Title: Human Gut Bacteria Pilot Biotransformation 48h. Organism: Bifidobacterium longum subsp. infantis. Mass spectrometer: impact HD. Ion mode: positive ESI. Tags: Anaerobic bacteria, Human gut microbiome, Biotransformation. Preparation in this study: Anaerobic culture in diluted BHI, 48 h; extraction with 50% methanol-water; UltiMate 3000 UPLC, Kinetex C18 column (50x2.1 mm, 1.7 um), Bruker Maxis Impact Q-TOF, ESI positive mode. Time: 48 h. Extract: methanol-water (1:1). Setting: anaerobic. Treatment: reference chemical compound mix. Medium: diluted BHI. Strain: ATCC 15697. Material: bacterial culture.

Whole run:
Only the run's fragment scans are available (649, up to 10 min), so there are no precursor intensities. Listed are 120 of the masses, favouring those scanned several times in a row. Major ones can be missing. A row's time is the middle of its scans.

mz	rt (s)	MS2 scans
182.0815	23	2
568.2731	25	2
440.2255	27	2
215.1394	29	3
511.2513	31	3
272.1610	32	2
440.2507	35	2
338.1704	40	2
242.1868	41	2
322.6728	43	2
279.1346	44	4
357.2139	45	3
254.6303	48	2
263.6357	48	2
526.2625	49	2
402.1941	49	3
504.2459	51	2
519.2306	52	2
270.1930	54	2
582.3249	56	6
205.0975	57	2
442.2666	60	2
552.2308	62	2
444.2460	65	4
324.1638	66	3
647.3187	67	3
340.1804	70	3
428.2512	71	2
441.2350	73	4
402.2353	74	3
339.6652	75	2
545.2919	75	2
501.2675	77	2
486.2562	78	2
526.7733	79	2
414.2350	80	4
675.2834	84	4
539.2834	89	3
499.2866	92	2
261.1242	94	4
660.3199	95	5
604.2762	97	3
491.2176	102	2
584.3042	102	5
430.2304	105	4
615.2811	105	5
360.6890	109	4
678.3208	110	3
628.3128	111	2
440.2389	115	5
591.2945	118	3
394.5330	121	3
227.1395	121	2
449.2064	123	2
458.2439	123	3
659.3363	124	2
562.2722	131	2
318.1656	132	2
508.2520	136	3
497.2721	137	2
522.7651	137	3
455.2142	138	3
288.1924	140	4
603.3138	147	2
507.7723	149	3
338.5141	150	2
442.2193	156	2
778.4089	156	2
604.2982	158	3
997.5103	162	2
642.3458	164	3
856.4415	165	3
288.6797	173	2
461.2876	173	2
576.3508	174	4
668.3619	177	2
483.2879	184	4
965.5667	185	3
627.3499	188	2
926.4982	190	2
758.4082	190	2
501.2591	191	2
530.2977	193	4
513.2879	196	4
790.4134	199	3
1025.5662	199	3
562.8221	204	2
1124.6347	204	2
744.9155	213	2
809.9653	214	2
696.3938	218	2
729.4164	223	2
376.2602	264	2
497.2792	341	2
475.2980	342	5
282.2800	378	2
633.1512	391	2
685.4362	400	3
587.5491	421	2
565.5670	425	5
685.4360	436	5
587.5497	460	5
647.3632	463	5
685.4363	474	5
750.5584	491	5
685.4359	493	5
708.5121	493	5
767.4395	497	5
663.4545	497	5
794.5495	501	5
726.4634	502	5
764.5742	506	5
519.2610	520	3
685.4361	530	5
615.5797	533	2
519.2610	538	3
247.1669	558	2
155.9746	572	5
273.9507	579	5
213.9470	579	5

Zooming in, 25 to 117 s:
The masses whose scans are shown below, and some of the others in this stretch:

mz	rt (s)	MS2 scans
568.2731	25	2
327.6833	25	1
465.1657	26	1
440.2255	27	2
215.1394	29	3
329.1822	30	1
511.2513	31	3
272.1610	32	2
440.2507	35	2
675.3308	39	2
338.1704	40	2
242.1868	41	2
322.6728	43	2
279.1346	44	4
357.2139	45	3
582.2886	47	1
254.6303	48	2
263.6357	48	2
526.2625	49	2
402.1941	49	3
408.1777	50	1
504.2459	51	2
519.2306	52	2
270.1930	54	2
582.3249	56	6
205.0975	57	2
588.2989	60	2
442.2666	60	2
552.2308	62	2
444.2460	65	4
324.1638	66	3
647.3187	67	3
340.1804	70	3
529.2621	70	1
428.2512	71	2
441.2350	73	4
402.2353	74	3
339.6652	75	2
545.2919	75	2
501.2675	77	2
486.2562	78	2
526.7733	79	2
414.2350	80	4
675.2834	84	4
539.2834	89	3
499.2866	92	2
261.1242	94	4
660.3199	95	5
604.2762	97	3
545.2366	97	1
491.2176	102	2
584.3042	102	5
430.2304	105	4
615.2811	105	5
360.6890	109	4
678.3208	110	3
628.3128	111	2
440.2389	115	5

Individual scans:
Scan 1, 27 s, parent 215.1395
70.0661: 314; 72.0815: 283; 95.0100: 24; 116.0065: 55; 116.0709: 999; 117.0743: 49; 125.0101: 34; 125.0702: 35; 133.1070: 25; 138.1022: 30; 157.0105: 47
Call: Ion C10H19N2O3+, likely [M+H]+ of C10H18N2O3; structure open. This scan alone may not settle the call.
Structure candidates for C10H18N2O3 [M+H]+, most likely first: 0.10 Valylproline, CC(C)C(N)C(=O)N1CCCC1C(=O)O | 0.90 something else
Peaks: 116.0709 = C5H10NO2+ (C5H9NO lost) | 72.0815 = C4H10N+ (C6H9NO3 lost) | 70.0661 = C4H8N+ (C6H11NO3 lost)

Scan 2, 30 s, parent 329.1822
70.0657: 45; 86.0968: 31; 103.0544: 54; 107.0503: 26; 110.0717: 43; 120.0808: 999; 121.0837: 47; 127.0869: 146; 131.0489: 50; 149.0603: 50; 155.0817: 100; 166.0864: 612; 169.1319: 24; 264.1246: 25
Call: Ion C14H25N4O5+, likely [M+H]+ of C14H24N4O5; structure open. This scan alone may not settle the call.
Structure candidates for C14H24N4O5 [M+H]+, most likely first: 0.33 Asn-Val-Pro, CC(C)C(NC(=O)C(N)CC(N)=O)C(=O)N1CCCC1C(=O)O | 0.67 something else
Peaks: 166.0864 = C9H12NO2+ (C5H13N3O3 lost) | 155.0817 = C7H11N2O2+ (C7H14N2O3 lost) | 149.0603 = C9H9O2+ (C5H16N4O3 lost) | 131.0489 = C9H7O+ | 127.0869 = C6H11N2O+ | 120.0808 = C8H10N+ | 110.0717 = C5H8N3+ | 103.0544 = C8H7+ | 70.0657 = C4H8N+

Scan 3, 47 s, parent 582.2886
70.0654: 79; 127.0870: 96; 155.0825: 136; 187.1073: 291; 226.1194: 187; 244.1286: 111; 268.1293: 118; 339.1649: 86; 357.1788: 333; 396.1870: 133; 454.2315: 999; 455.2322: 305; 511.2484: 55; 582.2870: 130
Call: Ion C25H40N7O9+, likely [M+H]+ of C25H39N7O9; structure open.
Structure candidates for C25H39N7O9 [M+H]+, most likely first: 0.16 CC(N)C(=O)NCC(=O)N1CCCC1C(=O)N1CC(O)CC1C(=O)NCC(=O)N1CCCC1C(=O)NC(C)C(=O)O (in silico) | 0.84 something else
Peaks: 582.2870 = C25H40N7O9+ (precursor) | 454.2315 = C20H32N5O7+ (C5H8N2O2 lost) | 357.1788 = C17H27NO7+• | 339.1649 = C14H27O9+ | 268.1293 = C12H18N3O4+ | 244.1286 = C8H16N6O3+• | 226.1194 = C10H16N3O3+ | 187.1073 = C8H15N2O3+ | 155.0825 = C7H11N2O2+ | 127.0870 = C6H11N2O+ | 70.0654 = C4H8N+

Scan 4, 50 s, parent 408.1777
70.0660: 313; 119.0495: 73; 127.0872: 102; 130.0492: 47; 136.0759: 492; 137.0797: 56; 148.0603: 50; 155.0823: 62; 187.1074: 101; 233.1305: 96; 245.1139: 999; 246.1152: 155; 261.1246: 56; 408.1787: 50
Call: Likely Tyr-Pro-Glu, NC(Cc1ccc(O)cc1)C(=O)N1CCCC1C(=O)NC(CCC(=O)O)C(=O)O or a close isomer (C19H25N3O7, [M+H]+). Likely class: Polypeptides.
Peaks: 408.1787 = C19H26N3O7+ (precursor) | 261.1246 = C14H17N2O3+ (C5H9NO4 lost) | 245.1139 = C10H17N2O5+ (C9H9NO2 lost) | 187.1074 = C8H15N2O3+ | 155.0823 = C7H11N2O2+ | 148.0603 = C5H10NO4+ | 136.0759 = C8H10NO+ | 130.0492 = C5H8NO3+ | 127.0872 = C6H11N2O+ | 119.0495 = C8H7O+ | 70.0660 = C4H8N+

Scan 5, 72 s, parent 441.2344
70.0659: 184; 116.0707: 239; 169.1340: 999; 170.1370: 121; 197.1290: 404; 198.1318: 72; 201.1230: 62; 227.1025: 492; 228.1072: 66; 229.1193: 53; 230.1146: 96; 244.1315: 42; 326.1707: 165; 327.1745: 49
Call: Ion C20H33N4O7+, likely [M+H]+ of C20H32N4O7; structure open.
Structure candidates for C20H32N4O7 [M+H]+, most likely first: 0.14 CC(C)C(NC(=O)C1CCCN1)C(=O)NC(CCC(=O)O)C(=O)N1CCCC1C(=O)O (in silico) | 0.86 something else
Peaks: 326.1707 = C15H24N3O5+ (C5H9NO2 lost) | 230.1146 = C9H16N3O4+ | 229.1193 = C10H17N2O4+ | 227.1025 = C10H15N2O4+ | 201.1230 = C9H17N2O3+ | 197.1290 = C10H17N2O2+ | 169.1340 = C9H17N2O+ | 116.0707 = C5H10NO2+ | 70.0659 = C4H8N+

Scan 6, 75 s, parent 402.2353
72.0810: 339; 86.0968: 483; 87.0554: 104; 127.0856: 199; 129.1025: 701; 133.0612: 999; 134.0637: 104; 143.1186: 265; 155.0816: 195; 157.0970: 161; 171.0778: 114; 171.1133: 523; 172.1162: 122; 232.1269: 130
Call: Ion C17H32N5O6+, likely [M+H]+ of C17H31N5O6; structure open.
Structure candidates for C17H31N5O6 [M+H]+, most likely first: 0.06 CC(C)CC(N)C(=O)NCC(=O)NC(C(=O)NC(CC(N)=O)C(=O)O)C(C)C (in silico) | 0.04 CCC(C)C(N)C(=O)NCC(=O)NC(C(=O)NC(CC(N)=O)C(=O)O)C(C)C (in silico) | 0.90 something else
Peaks: 171.1133 = C8H15N2O2+ | 157.0970 = C7H13N2O2+ | 155.0816 = C7H11N2O2+ | 143.1186 = C7H15N2O+ | 133.0612 = C4H9N2O3+ | 87.0554 = C3H7N2O+ | 86.0968 = C5H12N+ | 72.0810 = C4H10N+

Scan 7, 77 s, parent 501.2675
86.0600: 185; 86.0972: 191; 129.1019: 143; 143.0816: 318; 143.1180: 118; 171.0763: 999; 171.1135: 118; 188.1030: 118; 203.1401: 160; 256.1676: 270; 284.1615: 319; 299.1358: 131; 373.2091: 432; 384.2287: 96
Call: Ion C21H37N6O8+, likely [M+H]+ of C21H36N6O8; structure open.
Structure candidates for C21H36N6O8 [M+H]+, most likely first: 0.11 CCC(C)C(NC(=O)CNC(=O)C1CC(O)CN1C(=O)C(C)NC(=O)CN)C(=O)NC(C)C(=O)O (in silico) | 0.89 something else
Peaks: 373.2091 = C16H29N4O6+ (C5H8N2O2 lost) | 299.1358 = C12H19N4O5+ | 284.1615 = C13H22N3O4+ | 203.1401 = C9H19N2O3+ | 188.1030 = C7H14N3O3+ | 171.1135 = C8H15N2O2+ | 171.0763 = C7H11N2O3+ | 143.1180 = C7H15N2O+ | 143.0816 = C6H11N2O2+ | 86.0972 = C5H12N+ | 86.0600 = C4H8NO+

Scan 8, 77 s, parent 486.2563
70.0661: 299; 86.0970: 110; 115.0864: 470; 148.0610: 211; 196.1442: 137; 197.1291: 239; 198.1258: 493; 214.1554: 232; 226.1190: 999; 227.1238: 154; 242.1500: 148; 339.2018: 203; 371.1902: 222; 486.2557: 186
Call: Ion C21H36N5O8+, likely [M+H]+ of C21H35N5O8; structure open.
Peaks: 486.2557 = C21H36N5O8+ (precursor) | 339.2018 = C15H31O8+ (C6H5N5 lost) | 242.1500 = C11H20N3O3+ | 226.1190 = C10H16N3O3+ | 214.1554 = C10H20N3O2+ | 197.1291 = C10H17N2O2+ | 196.1442 = C10H18N3O+ | 148.0610 = C5H10NO4+ | 115.0864 = C5H11N2O+ | 86.0970 = C5H12N+ | 70.0661 = C4H8N+

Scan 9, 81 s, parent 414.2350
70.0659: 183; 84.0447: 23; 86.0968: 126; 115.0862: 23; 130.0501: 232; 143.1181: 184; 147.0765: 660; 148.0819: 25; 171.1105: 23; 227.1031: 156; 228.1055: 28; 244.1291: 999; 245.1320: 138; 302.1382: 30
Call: Ion C18H32N5O6+, likely [M+H]+ of C18H31N5O6; structure open.
Structure candidates for C18H31N5O6 [M+H]+, most likely first: 0.06 CC(C)CC(NC(=O)CN)C(=O)N1CCCC1C(=O)NC(CCC(N)=O)C(=O)O (in silico) | 0.05 CCC(C)C(NC(=O)CN)C(=O)N1CCCC1C(=O)NC(CCC(N)=O)C(=O)O (in silico) | 0.89 something else
Peaks: 244.1291 = C10H18N3O4+ (C8H14N2O2 lost) | 227.1031 = C10H15N2O4+ (C8H17N3O2 lost) | 147.0765 = C5H11N2O3+ | 143.1181 = C7H15N2O+ | 130.0501 = C5H8NO3+ | 86.0968 = C5H12N+ | 70.0659 = C4H8N+

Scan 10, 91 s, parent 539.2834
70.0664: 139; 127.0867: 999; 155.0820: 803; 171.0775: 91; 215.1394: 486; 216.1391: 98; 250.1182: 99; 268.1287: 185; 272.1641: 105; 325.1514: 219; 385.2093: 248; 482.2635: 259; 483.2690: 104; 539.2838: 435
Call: Ion C24H39N6O8+, likely [M+H]+ of C24H38N6O8; structure open.
Structure candidates for C24H38N6O8 [M+H]+, most likely first: 0.21 CC(C)C(NC(=O)C1CCCN1C(=O)CNC(=O)C1CC(O)CN1C(=O)C1CCCN1C(=O)CN)C(=O)O (in silico) | 0.79 something else
Peaks: 539.2838 = C24H39N6O8+ (precursor) | 385.2093 = C17H29N4O6+ (C7H10N2O2 lost) | 325.1514 = C14H21N4O5+ | 272.1641 = C17H22NO2+ | 250.1182 = C12H16N3O3+ | 216.1391 = C14H18NO+ | 215.1394 = C10H19N2O3+ | 171.0775 = C7H11N2O3+ | 155.0820 = C7H11N2O2+ | 127.0867 = C6H11N2O+

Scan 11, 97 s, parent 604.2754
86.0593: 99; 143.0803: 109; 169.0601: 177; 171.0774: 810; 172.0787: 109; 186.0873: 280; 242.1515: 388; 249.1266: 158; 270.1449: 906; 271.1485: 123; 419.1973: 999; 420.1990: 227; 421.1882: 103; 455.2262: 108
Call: Ion C24H42N7O9S+, likely [M+H]+ of C24H41N7O9S; structure open.
Structure candidates for C24H41N7O9S [M+H]+, most likely first: 0.19 CSCCC(NC(=O)C(NC(=O)CNC(=O)C1CC(O)CN1C(=O)C(CCC(N)=O)NC(=O)CN)C(C)C)C(=O)O (in silico) | 0.81 something else
Peaks: 455.2262 = C19H31N6O7+ (C5H11NO2S lost) | 419.1973 = C17H31N4O6S+ (C7H11N3O3 lost) | 270.1449 = C12H20N3O4+ | 249.1266 = C10H21N2O3S+ | 186.0873 = C7H12N3O3+ | 171.0774 = C7H11N2O3+ | 86.0593 = C4H8NO+

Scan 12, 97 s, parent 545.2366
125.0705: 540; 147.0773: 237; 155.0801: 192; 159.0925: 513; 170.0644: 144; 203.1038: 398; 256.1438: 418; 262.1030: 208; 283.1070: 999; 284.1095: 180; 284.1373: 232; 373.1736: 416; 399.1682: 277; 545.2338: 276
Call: Ion C25H33N6O8+, likely [M+H]+ of C25H32N6O8; structure open.
Structure candidates for C25H32N6O8 [M+H]+, most likely first: 0.20 NC(=O)CCC(NC(=O)C(CC(=O)O)NC(=O)C(Cc1c[nH]c2ccccc12)NC(=O)C1CCCN1)C(=O)O (in silico) | 0.80 something else
Peaks: 545.2338 = C25H33N6O8+ (precursor) | 284.1373 = C13H20N2O5+• | 283.1070 = C14H13N5O2+• | 262.1030 = C9H16N3O6+ | 256.1438 = C13H16N6+• | 159.0925 = C10H11N2+ | 155.0801 = C5H9N5O+• | 147.0773 = C5H11N2O3+ | 125.0705 = C6H9N2O+

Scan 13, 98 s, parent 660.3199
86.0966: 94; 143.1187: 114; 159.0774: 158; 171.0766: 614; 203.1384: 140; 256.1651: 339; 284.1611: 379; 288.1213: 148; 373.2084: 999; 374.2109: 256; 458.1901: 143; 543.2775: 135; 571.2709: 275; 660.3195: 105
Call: Tentative composition C27H46N7O12+.
Peaks: 660.3195 = C27H46N7O12+ (precursor) | 543.2775 = C23H39N6O9+ (C4H7NO3 lost) | 288.1213 = C12H14N7O2+ | 284.1611 = C13H22N3O4+ | 171.0766 = C7H11N2O3+ | 159.0774 = C6H11N2O3+ | 143.1187 = C7H15N2O+ | 86.0966 = C5H12N+

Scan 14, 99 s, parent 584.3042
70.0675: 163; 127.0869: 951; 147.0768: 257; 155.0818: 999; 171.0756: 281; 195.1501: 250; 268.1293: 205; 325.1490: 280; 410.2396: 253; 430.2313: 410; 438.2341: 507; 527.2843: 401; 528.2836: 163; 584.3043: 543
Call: Ion C25H42N7O9+, likely [M+H]+ of C25H41N7O9; structure open.
Peaks: 584.3043 = C25H42N7O9+ (precursor) | 527.2843 = C23H39N6O8+ (C2H3NO lost) | 438.2341 = C20H32N5O6+ (C5H10N2O3 lost) | 430.2313 = C18H32N5O7+ (C7H10N2O2 lost) | 325.1490 = C13H25O9+ | 268.1293 = C12H18N3O4+ | 195.1501 = C11H19N2O+ | 171.0756 = C5H9N5O2+• | 155.0818 = C7H11N2O2+ | 147.0768 = C5H11N2O3+ | 127.0869 = C6H11N2O+

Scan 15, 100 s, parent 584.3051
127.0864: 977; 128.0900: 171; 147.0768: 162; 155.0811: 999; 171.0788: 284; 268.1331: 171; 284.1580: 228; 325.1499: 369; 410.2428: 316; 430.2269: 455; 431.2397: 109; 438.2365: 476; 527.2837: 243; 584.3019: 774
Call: Ion C25H42N7O9+, likely [M+H]+ of C25H41N7O9; structure open.
Peaks: 584.3019 = C25H42N7O9+ (precursor) | 527.2837 = C23H39N6O8+ (C2H3NO lost) | 430.2269 = C13H32N7O9+ (C12H10 lost) | 325.1499 = C13H25O9+ | 268.1331 = C17H18NO2+ | 171.0788 = C10H9N3+• | 155.0811 = C7H11N2O2+ | 147.0768 = C5H11N2O3+ | 127.0864 = C6H11N2O+

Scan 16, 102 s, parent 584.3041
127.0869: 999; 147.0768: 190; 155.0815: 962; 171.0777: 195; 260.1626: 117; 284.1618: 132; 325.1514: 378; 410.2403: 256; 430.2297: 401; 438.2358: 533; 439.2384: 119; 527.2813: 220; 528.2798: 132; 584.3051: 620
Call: Ion C25H42N7O9+, likely [M+H]+ of C25H41N7O9; structure open.
Peaks: 584.3051 = C25H42N7O9+ (precursor) | 438.2358 = C20H32N5O6+ (C5H10N2O3 lost) | 430.2297 = C18H32N5O7+ (C7H10N2O2 lost) | 325.1514 = C14H21N4O5+ | 260.1626 = C12H18N7+ | 155.0815 = C7H11N2O2+ | 147.0768 = C5H11N2O3+ | 127.0869 = C6H11N2O+

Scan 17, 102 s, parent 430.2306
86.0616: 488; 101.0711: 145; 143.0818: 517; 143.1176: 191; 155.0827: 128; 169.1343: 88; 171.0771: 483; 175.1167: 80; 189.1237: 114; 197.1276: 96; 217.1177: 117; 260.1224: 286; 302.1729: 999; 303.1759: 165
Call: Ion C18H32N5O7+, likely [M+H]+ of C18H31N5O7; structure open. Likely class: Carboxylic acids and derivatives. This scan alone may not settle the call.
Structure candidates for C18H31N5O7 [M+H]+, most likely first: 0.08 CC(C)CC(NC(=O)CN)C(=O)N1CC(O)CC1C(=O)NCC(=O)NC(C)C(=O)O (in silico) | 0.03 CCC(C)C(NC(=O)CN)C(=O)N1CC(O)CC1C(=O)NCC(=O)NC(C)C(=O)O (in silico) | 0.89 something else
Peaks: 189.1237 = C8H17N2O3+ | 171.0771 = C7H11N2O3+ | 169.1343 = C9H17N2O+ | 155.0827 = C7H11N2O2+ | 143.1176 = C7H15N2O+ | 143.0818 = C6H11N2O2+ | 101.0711 = C4H9N2O+

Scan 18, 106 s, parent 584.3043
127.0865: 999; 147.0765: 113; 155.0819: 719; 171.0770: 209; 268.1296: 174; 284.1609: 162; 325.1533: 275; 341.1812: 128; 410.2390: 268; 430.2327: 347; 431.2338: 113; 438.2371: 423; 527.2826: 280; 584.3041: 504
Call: Ion C25H42N7O9+, likely [M+H]+ of C25H41N7O9; structure open.
Peaks: 584.3041 = C25H42N7O9+ (precursor) | 527.2826 = C23H39N6O8+ (C2H3NO lost) | 410.2390 = C18H36NO9+ (C7H6N6 lost) | 341.1812 = C14H29O9+ | 325.1533 = C16H23NO6+• | 284.1609 = C13H22N3O4+ | 268.1296 = C12H18N3O4+ | 171.0770 = C7H11N2O3+ | 155.0819 = C7H11N2O2+ | 147.0765 = C5H11N2O3+ | 127.0865 = C6H11N2O+

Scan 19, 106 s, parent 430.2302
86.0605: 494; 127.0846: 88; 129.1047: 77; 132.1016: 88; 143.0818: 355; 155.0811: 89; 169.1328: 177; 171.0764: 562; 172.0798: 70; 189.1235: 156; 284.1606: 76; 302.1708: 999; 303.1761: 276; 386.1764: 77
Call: Ion C18H32N5O7+, likely [M+H]+ of C18H31N5O7; structure open. Likely class: Carboxylic acids and derivatives. This scan alone may not settle the call.
Peaks: 302.1708 = C13H24N3O5+ (C5H8N2O2 lost) | 284.1606 = C13H22N3O4+ (C5H10N2O3 lost) | 189.1235 = C8H17N2O3+ | 171.0764 = C7H11N2O3+ | 155.0811 = C7H11N2O2+ | 143.0818 = C6H11N2O2+ | 132.1016 = C6H14NO2+ | 86.0605 = C4H8NO+

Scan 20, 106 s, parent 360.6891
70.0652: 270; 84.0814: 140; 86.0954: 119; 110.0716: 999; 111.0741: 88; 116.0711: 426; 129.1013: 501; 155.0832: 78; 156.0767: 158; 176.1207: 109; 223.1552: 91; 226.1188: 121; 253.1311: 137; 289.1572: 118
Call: Low-mass fragments fit 156.0767 C6H10N3O2+, 116.0711 C5H10NO2+, 110.0716 C5H8N3+, 84.0814 C5H10N+, 70.0652 C4H8N+. Often a marker: 110.0716 (histidine immonium), 70.0652 (proline immonium); isomers are possible. Formula: undetermined. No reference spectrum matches.

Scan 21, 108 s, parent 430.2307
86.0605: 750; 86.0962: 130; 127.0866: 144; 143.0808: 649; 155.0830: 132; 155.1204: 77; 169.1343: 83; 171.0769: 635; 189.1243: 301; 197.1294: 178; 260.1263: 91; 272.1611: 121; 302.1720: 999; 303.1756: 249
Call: Ion C18H32N5O7+, likely [M+H]+ of C18H31N5O7; structure open. Likely class: Carboxylic acids and derivatives. This scan alone may not settle the call.
Peaks: 302.1720 = C13H24N3O5+ (C5H8N2O2 lost) | 272.1611 = C12H22N3O4+ (C6H10N2O3 lost) | 197.1294 = C10H17N2O2+ | 189.1243 = C8H17N2O3+ | 171.0769 = C7H11N2O3+ | 169.1343 = C9H17N2O+ | 127.0866 = C6H11N2O+ | 86.0962 = C5H12N+ | 86.0605 = C4H8NO+

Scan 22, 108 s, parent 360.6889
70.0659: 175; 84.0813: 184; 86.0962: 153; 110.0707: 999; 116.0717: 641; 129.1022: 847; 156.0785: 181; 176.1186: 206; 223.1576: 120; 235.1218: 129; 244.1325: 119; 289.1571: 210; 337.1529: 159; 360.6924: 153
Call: Low-mass fragments fit 86.0962 C5H12N+, 84.0813 C5H10N+. Often a marker: 86.0962 (leucine or isoleucine immonium), 84.0813 (lysine or pipecolate immonium); isomers are possible. Formula: undetermined. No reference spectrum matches.

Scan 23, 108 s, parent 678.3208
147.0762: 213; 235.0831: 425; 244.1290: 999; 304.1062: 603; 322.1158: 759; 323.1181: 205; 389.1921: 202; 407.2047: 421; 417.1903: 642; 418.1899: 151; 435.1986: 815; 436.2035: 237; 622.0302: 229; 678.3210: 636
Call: Tentative composition C29H44N9O10+.
Peaks: 678.3210 = C29H44N9O10+ (precursor) | 418.1899 = C11H28N7O10+ | 407.2047 = C18H27N6O5+ | 389.1921 = C17H29N2O8+ | 304.1062 = C14H10N9+ | 244.1290 = C10H18N3O4+ | 235.0831 = C10H11N4O3+ | 147.0762 = C5H11N2O3+

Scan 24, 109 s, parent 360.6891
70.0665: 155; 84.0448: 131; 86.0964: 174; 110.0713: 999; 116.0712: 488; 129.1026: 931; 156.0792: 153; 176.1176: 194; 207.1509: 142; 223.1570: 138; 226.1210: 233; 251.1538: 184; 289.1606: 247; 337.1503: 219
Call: Low-mass fragments fit 116.0712 C5H10NO2+, 110.0713 C5H8N3+, 86.0964 C5H12N+, 84.0448 C4H6NO+. Often a marker: 110.0713 (histidine immonium), 86.0964 (leucine or isoleucine immonium); isomers are possible. Formula: undetermined. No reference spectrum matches.

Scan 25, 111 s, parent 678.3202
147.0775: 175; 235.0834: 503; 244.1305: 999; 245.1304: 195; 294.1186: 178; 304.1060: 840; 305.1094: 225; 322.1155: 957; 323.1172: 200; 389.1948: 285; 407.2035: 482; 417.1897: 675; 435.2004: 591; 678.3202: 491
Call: Tentative composition C29H44N9O10+.
Peaks: 678.3202 = C29H44N9O10+ (precursor) | 435.2004 = C19H27N6O6+ | 417.1897 = C19H25N6O5+ | 389.1948 = C18H25N6O4+ | 304.1060 = C14H10N9+ | 294.1186 = C11H20NO8+ | 235.0834 = C10H11N4O3+ | 147.0775 = C5H11N2O3+

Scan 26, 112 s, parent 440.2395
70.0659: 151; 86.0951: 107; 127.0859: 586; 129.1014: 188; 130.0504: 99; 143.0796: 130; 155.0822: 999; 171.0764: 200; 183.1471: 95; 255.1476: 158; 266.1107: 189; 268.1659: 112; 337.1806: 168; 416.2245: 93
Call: Tentative composition C21H34N3O7+.
Peaks: 268.1659 = C13H22N3O3+ (C8H12O4 lost) | 255.1476 = C13H21NO4+• | 171.0764 = C7H11N2O3+ | 155.0822 = C7H11N2O2+ | 130.0504 = C5H8NO3+ | 127.0859 = C6H11N2O+ | 70.0659 = C4H8N+

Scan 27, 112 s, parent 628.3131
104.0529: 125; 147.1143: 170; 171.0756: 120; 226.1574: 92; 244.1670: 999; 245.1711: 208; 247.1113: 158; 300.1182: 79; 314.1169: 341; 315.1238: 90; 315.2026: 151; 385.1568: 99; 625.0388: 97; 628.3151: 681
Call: Ion C27H46N7O8S+, likely [M+H]+ of C27H45N7O8S; structure open.
Structure candidates for C27H45N7O8S [M+H]+, most likely first: 0.19 CSCCC(NC(=O)C(C)NC(=O)C1CCC(=O)N1)C(=O)NC(C)C(=O)N1CCCC1C(=O)NC(CCCCN)C(=O)O (in silico) | 0.81 something else
Peaks: 628.3151 = C27H46N7O8S+ (precursor) | 315.2026 = C14H27N4O4+ | 314.1169 = C13H20N3O4S+ | 171.0756 = C5H9N5O2+• | 104.0529 = C4H10NS+

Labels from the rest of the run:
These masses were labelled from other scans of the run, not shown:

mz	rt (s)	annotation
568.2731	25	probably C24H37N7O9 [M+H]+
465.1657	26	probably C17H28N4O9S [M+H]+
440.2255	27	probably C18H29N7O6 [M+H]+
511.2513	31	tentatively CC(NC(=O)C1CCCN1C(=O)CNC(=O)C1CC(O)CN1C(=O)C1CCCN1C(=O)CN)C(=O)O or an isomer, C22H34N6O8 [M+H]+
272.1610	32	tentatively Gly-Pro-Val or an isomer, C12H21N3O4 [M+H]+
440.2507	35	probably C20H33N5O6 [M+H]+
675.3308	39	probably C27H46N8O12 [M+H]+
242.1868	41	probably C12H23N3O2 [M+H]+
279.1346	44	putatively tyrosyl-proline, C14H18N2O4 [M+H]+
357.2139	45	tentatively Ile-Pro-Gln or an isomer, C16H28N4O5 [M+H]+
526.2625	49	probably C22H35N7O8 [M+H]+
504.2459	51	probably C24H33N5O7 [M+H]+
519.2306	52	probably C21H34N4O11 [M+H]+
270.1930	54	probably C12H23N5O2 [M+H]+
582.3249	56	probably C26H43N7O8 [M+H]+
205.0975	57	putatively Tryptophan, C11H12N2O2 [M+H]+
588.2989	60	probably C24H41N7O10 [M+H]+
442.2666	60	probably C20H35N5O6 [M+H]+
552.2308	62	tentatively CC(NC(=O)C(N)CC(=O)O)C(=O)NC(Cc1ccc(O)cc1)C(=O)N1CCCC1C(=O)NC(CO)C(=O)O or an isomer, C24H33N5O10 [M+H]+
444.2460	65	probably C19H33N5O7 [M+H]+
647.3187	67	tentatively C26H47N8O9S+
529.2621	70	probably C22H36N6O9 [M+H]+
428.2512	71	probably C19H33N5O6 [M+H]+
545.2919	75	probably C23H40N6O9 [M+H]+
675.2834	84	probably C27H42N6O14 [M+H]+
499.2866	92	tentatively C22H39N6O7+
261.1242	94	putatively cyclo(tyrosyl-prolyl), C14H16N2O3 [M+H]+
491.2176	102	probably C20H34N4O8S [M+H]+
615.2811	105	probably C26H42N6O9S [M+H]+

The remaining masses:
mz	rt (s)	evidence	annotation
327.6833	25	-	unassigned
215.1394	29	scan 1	probably C10H18N2O3 [M+H]+
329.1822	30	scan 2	probably C14H24N4O5 [M+H]+
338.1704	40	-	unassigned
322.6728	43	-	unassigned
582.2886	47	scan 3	probably C25H39N7O9 [M+H]+
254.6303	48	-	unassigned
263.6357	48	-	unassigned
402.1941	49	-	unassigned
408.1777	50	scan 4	likely Tyr-Pro-Glu or an isomer, C19H25N3O7 [M+H]+
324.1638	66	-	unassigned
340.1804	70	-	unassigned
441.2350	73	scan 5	probably C20H32N4O7 [M+H]+
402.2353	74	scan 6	probably C17H31N5O6 [M+H]+
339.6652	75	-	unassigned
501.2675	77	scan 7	probably C21H36N6O8 [M+H]+
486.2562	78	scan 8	probably C21H35N5O8 [M+H]+
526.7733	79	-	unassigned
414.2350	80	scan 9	probably C18H31N5O6 [M+H]+
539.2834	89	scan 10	probably C24H38N6O8 [M+H]+
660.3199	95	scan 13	tentatively C27H46N7O12+
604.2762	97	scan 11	probably C24H41N7O9S [M+H]+
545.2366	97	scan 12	probably C25H32N6O8 [M+H]+
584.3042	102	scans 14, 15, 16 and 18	probably C25H41N7O9 [M+H]+
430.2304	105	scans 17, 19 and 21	probably C18H31N5O7 [M+H]+
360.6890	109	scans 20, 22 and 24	unassigned
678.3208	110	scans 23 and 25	tentatively C29H44N9O10+
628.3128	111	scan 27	probably C27H45N7O8S [M+H]+
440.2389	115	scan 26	tentatively C21H34N3O7+